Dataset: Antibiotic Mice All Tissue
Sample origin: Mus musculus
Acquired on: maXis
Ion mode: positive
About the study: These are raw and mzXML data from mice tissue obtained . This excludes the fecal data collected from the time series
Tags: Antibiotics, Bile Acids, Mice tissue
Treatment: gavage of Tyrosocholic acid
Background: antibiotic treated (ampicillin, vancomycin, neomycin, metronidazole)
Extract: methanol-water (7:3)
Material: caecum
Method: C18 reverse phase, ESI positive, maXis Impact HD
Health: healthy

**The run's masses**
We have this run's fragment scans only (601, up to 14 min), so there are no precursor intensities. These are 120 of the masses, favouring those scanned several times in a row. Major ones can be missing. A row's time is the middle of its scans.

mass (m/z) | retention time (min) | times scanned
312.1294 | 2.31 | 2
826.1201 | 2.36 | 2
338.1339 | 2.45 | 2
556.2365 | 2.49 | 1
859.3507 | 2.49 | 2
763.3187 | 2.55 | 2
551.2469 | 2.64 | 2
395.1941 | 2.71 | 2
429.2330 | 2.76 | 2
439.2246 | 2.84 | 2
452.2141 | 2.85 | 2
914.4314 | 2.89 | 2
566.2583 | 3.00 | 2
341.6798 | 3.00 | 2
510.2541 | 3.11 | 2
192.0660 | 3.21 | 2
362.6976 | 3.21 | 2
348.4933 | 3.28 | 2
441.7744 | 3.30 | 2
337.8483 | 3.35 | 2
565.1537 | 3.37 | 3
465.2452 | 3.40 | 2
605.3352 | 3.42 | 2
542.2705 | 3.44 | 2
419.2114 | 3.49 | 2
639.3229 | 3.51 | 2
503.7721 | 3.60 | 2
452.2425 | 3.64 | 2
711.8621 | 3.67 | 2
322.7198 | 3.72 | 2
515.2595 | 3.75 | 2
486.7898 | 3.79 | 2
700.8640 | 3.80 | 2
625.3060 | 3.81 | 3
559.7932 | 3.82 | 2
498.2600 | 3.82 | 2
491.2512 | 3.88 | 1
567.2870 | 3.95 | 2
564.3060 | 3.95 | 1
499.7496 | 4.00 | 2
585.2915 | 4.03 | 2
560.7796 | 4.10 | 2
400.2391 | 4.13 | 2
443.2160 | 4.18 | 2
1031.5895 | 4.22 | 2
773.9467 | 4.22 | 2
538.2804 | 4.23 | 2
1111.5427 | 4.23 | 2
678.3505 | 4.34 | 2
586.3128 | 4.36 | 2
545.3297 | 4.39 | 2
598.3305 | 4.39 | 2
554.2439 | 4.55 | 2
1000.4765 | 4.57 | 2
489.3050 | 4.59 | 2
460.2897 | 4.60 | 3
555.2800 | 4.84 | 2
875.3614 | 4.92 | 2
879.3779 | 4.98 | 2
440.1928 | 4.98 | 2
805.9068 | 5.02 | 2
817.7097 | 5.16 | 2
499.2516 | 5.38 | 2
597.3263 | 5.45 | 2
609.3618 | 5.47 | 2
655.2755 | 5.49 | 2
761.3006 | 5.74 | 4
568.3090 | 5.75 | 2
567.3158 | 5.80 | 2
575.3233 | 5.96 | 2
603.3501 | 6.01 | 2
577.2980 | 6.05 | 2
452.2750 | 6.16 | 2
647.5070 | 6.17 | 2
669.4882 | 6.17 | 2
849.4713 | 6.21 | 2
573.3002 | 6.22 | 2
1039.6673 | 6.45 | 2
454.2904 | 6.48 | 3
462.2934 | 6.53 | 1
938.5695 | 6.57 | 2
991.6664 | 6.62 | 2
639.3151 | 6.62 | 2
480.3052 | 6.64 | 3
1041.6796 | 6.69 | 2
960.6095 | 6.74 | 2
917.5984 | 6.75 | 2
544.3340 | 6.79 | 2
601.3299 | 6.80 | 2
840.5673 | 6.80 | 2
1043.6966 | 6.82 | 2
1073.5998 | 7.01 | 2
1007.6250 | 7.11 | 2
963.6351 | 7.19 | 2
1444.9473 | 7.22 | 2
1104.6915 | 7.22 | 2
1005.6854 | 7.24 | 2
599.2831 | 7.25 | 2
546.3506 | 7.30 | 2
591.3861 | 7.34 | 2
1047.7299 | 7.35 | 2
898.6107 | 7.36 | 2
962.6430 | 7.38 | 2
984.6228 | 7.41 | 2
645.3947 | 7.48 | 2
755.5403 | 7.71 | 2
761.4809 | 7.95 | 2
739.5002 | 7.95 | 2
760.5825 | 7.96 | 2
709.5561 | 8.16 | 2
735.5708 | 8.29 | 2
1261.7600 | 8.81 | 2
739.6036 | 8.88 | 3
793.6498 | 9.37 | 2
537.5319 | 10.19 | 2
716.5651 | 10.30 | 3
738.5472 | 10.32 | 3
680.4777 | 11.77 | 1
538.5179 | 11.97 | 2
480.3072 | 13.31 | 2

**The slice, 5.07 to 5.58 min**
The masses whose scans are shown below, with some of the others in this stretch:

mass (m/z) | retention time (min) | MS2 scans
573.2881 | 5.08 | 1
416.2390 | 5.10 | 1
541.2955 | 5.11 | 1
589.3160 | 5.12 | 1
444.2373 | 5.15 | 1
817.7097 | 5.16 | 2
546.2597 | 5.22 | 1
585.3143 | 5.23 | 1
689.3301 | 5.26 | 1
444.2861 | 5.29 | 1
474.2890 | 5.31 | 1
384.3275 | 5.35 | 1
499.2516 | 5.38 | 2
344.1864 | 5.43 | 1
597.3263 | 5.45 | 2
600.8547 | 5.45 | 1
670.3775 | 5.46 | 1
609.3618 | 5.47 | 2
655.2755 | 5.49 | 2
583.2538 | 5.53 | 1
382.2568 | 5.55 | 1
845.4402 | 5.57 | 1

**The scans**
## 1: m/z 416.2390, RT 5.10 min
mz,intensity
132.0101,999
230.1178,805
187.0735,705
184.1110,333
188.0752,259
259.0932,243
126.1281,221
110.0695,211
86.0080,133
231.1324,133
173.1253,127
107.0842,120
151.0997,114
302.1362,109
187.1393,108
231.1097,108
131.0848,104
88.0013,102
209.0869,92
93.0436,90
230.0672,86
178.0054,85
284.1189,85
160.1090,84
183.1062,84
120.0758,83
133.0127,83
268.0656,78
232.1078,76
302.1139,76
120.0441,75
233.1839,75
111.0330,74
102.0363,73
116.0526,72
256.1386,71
By mass alone: 131.0848 C10H11+, 126.1281 C8H16N+. Formula: undetermined. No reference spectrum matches.

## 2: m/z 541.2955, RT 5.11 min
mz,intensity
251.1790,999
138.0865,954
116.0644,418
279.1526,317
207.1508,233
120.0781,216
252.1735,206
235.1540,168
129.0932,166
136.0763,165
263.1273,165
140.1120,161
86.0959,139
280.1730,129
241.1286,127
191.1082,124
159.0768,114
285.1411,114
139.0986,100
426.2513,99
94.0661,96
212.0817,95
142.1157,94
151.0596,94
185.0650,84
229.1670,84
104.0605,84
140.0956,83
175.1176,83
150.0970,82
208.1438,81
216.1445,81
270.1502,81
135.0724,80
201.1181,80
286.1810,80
Best ion formula, uncertain: C29H41N4O6+. A better scan would help confirm this. (p = 0.64).
Annotated peaks:
86.0959 C5H12N+
94.0661 C6H8N+
136.0763 C8H10NO+
138.0865 C3H12N3O3+
151.0596 C5H11O5+
159.0768 C6H11N2O3+
175.1176 C6H15N4O2+
185.0650 C6H9N4O3+
208.1438 C11H18N3O+
212.0817 C12H10N3O+
241.1286 C10H17N4O3+
251.1790 C19H23+
252.1735 C18H22N+
279.1526 C11H23N2O6+
286.1810 C18H24NO2+
426.2513 C28H32N3O+

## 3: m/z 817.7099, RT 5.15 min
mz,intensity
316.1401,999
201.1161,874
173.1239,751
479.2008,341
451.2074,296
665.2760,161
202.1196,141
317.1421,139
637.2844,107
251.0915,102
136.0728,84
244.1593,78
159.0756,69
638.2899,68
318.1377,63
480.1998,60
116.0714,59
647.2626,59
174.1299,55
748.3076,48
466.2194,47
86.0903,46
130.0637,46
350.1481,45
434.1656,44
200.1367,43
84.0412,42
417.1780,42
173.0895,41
By mass alone: 159.0756 C6H11N2O3+, 116.0714 C5H10NO2+. Formula: undetermined. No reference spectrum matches.

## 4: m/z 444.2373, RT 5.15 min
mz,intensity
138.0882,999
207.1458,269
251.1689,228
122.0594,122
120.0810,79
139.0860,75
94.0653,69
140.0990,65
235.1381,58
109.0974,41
By mass alone: 94.0653 C6H8N+. Formula: undetermined. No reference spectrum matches.

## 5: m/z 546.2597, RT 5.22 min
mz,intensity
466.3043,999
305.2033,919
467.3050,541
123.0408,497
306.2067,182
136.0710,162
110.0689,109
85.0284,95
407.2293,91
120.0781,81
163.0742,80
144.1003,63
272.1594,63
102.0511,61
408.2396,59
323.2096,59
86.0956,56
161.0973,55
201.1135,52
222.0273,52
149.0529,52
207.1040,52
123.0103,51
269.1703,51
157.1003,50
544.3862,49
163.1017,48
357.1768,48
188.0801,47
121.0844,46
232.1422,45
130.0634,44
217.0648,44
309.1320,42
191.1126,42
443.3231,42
Mass differences fit SO3 to 466.3043. By mass alone: 157.1003 C12H13+, 86.0956 C5H12N+, 85.0284 C4H5O2+. Formula: undetermined. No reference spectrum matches.

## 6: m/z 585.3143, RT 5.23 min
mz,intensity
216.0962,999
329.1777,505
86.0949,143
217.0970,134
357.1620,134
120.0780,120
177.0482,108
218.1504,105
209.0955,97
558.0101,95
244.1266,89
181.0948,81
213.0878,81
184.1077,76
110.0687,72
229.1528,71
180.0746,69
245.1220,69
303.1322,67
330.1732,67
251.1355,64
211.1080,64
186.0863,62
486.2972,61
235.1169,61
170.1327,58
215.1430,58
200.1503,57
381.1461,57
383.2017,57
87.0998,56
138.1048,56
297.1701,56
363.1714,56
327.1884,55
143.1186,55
By mass alone: 143.1186 C7H15N2O+. Formula: undetermined. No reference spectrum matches.

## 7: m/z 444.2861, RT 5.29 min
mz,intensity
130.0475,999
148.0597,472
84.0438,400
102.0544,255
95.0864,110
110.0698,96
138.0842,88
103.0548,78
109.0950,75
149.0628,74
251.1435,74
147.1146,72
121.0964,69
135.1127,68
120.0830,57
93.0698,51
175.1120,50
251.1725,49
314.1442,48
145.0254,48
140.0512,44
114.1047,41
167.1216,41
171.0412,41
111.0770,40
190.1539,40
By mass alone: 121.0964 C4H13N2O2+, 102.0544 C4H8NO2+, 95.0864 C7H11+, 93.0698 C7H9+, 84.0438 C4H6NO+. Formula: undetermined. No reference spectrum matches.

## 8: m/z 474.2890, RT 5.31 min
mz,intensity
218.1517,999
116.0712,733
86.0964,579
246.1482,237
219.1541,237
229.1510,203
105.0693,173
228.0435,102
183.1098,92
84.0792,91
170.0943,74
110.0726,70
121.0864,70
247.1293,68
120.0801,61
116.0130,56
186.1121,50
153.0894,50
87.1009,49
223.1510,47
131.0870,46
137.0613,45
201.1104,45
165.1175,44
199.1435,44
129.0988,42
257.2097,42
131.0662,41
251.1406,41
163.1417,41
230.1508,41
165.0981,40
Best ion formula, uncertain: C21H40N5O7+. This spectrum alone may not be enough to confirm it. (p = 0.58).
Annotated peaks:
86.0964 C5H12N+
105.0693 C8H9+
116.0712 C5H10NO2+
121.0864 C5H13O3+
165.0981 C4H13N4O3+
186.1121 C9H16NO3+
199.1435 C10H19N2O2+
246.1482 C15H20NO2+
247.1293 C10H19N2O5+
257.2097 C15H29O3+

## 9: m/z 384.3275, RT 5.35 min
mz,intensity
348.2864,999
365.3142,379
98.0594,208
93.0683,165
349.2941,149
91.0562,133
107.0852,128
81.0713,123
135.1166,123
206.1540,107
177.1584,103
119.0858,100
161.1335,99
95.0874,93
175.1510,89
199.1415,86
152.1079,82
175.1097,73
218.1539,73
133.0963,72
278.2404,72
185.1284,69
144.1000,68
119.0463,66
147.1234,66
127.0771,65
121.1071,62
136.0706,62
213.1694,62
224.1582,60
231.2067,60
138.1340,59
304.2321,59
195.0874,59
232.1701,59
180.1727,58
By mass alone: 147.1234 C5H15N4O+, 135.1166 C10H15+, 133.0963 C5H13N2O2+, 119.0858 C9H11+, 107.0852 C8H11+. Formula: undetermined. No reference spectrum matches.

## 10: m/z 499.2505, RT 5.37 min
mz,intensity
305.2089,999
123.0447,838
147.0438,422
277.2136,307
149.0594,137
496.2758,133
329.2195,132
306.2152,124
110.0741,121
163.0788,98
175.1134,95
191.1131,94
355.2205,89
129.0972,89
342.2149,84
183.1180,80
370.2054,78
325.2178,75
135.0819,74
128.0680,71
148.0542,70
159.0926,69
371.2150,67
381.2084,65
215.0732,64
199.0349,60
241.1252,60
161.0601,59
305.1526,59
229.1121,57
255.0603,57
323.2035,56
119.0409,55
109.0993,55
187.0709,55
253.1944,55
C25H39O10+; most likely C25H38O10 as [M+H]+. No structure assigned. A better scan would help confirm this. (p = 0.86).
Annotated peaks:
123.0447 C7H7O2+
147.0438 C9H7O2+
149.0594 C9H9O2+
161.0601 C10H9O2+
253.1944 C19H25+
277.2136 C18H29O2+
305.2089 C19H29O3+
323.2035 C15H31O7+
381.2084 C17H33O9+

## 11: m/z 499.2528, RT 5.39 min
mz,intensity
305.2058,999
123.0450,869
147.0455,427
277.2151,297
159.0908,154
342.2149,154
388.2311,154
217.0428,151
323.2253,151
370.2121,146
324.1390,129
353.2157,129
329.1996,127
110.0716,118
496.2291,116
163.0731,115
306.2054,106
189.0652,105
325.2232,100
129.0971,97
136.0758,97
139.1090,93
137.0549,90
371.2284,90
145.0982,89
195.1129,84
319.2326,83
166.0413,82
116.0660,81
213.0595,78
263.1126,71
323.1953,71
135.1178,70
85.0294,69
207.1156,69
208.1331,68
The ion is C25H39O10+. A better scan would help confirm this.

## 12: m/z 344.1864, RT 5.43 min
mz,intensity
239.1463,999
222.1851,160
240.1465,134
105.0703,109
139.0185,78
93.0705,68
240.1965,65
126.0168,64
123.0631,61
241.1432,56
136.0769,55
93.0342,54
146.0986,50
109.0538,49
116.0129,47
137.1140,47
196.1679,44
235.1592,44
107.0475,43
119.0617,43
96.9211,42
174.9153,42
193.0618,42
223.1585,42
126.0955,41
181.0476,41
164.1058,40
Best ion formula, uncertain: C20H26NO4+. A better scan would help confirm this. Much of the strong signal is not assigned to this ion.

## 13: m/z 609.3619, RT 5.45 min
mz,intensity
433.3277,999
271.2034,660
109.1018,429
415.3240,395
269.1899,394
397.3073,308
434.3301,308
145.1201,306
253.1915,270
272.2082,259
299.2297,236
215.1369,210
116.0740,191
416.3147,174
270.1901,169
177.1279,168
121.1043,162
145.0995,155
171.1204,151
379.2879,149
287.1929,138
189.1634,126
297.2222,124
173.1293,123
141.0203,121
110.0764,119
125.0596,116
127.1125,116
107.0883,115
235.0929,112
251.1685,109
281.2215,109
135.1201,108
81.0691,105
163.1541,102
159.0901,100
Best ion formula, uncertain: C33H53O10+. A better scan would help confirm this.

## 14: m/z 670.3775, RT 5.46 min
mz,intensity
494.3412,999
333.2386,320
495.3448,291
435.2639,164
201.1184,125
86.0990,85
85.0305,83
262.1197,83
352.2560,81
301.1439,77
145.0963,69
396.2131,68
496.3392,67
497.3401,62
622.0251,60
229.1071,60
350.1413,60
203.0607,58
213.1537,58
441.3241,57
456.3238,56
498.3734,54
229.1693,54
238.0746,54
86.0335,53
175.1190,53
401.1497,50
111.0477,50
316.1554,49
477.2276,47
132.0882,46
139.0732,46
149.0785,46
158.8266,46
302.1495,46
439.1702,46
Best ion formula, uncertain: C34H56NO12+. A better scan would help confirm this. (p = 0.88).
Annotated peaks:
229.1071 C11H17O5+
301.1439 C18H21O4+
316.1554 C18H22NO4+
350.1413 C14H24NO9+
456.3238 C32H42NO+
496.3392 C31H46NO4+
498.3734 C28H52NO6+

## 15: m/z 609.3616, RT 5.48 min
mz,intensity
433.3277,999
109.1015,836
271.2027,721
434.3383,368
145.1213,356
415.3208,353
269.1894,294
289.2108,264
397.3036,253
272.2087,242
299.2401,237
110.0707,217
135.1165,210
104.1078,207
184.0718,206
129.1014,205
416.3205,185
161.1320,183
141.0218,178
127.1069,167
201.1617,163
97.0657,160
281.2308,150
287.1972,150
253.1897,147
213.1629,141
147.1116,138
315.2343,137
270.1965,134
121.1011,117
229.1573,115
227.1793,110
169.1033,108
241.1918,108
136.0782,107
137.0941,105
Mass differences fit C6H8O6 to 433.3277. By mass alone: 161.1320 C12H17+, 147.1116 C6H15N2O2+, 135.1165 C10H15+, 121.1011 C9H13+, 109.1015 C8H13+, 104.1078 C5H14NO+, 97.0657 C6H9O+. Formula: undetermined. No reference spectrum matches.

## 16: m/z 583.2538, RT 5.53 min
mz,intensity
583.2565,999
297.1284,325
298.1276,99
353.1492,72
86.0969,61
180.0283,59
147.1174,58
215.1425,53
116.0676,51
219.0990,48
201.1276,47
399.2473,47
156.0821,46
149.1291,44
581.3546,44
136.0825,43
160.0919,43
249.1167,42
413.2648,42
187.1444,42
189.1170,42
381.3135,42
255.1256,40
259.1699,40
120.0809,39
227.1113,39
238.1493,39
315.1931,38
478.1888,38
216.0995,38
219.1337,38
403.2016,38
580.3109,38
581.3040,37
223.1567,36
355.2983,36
C33H35N4O6+; most likely C33H34N4O6 as [M+H]+. No structure assigned. A better scan would help confirm this. (p = 0.73).
Annotated peaks:
86.0969 C5H12N+
147.1174 C11H15+
149.1291 C6H17N2O2+
180.0283 C8H6NO4+
187.1444 C9H19N2O2+
201.1276 C14H17O+
215.1425 C15H19O+
219.0990 C11H13N3O2+•
219.1337 C9H19N2O4+
223.1567 C13H21NO2+•
249.1167 C8H17N4O5+
255.1256 C16H17NO2+•
259.1699 C17H23O2+
297.1284 C22H17O+
298.1276 C14H20NO6+
353.1492 C20H21N2O4+
478.1888 C30H26N2O4+•
583.2565 precursor

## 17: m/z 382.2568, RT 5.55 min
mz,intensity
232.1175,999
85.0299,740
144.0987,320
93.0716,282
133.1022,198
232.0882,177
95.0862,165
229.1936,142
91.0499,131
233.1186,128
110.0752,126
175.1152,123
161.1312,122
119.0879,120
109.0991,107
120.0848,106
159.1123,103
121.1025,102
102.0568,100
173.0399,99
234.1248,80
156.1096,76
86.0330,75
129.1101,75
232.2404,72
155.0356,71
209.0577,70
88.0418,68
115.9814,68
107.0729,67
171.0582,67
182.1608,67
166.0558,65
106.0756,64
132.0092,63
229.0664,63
Best ion formula, uncertain: C21H36NO5+.

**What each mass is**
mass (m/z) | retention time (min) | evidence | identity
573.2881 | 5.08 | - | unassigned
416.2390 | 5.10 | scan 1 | unassigned
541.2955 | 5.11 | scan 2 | tentatively C29H41N4O6+
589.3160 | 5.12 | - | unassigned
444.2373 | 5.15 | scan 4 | unassigned
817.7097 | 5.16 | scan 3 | unassigned
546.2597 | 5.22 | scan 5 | unassigned
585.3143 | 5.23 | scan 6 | unassigned
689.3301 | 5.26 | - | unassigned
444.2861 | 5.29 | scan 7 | unassigned
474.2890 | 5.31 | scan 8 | tentatively C21H40N5O7+
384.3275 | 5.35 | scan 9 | unassigned
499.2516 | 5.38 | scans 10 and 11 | probably C25H38O10 [M+H]+
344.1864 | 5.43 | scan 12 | tentatively C20H26NO4+ (the spectrum may be mixed)
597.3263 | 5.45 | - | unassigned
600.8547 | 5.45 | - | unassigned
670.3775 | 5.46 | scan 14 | tentatively C34H56NO12+
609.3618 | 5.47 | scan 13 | tentatively C33H53O10+
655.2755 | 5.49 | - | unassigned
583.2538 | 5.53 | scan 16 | probably C33H34N4O6 [M+H]+
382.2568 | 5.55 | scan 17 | tentatively C21H36NO5+
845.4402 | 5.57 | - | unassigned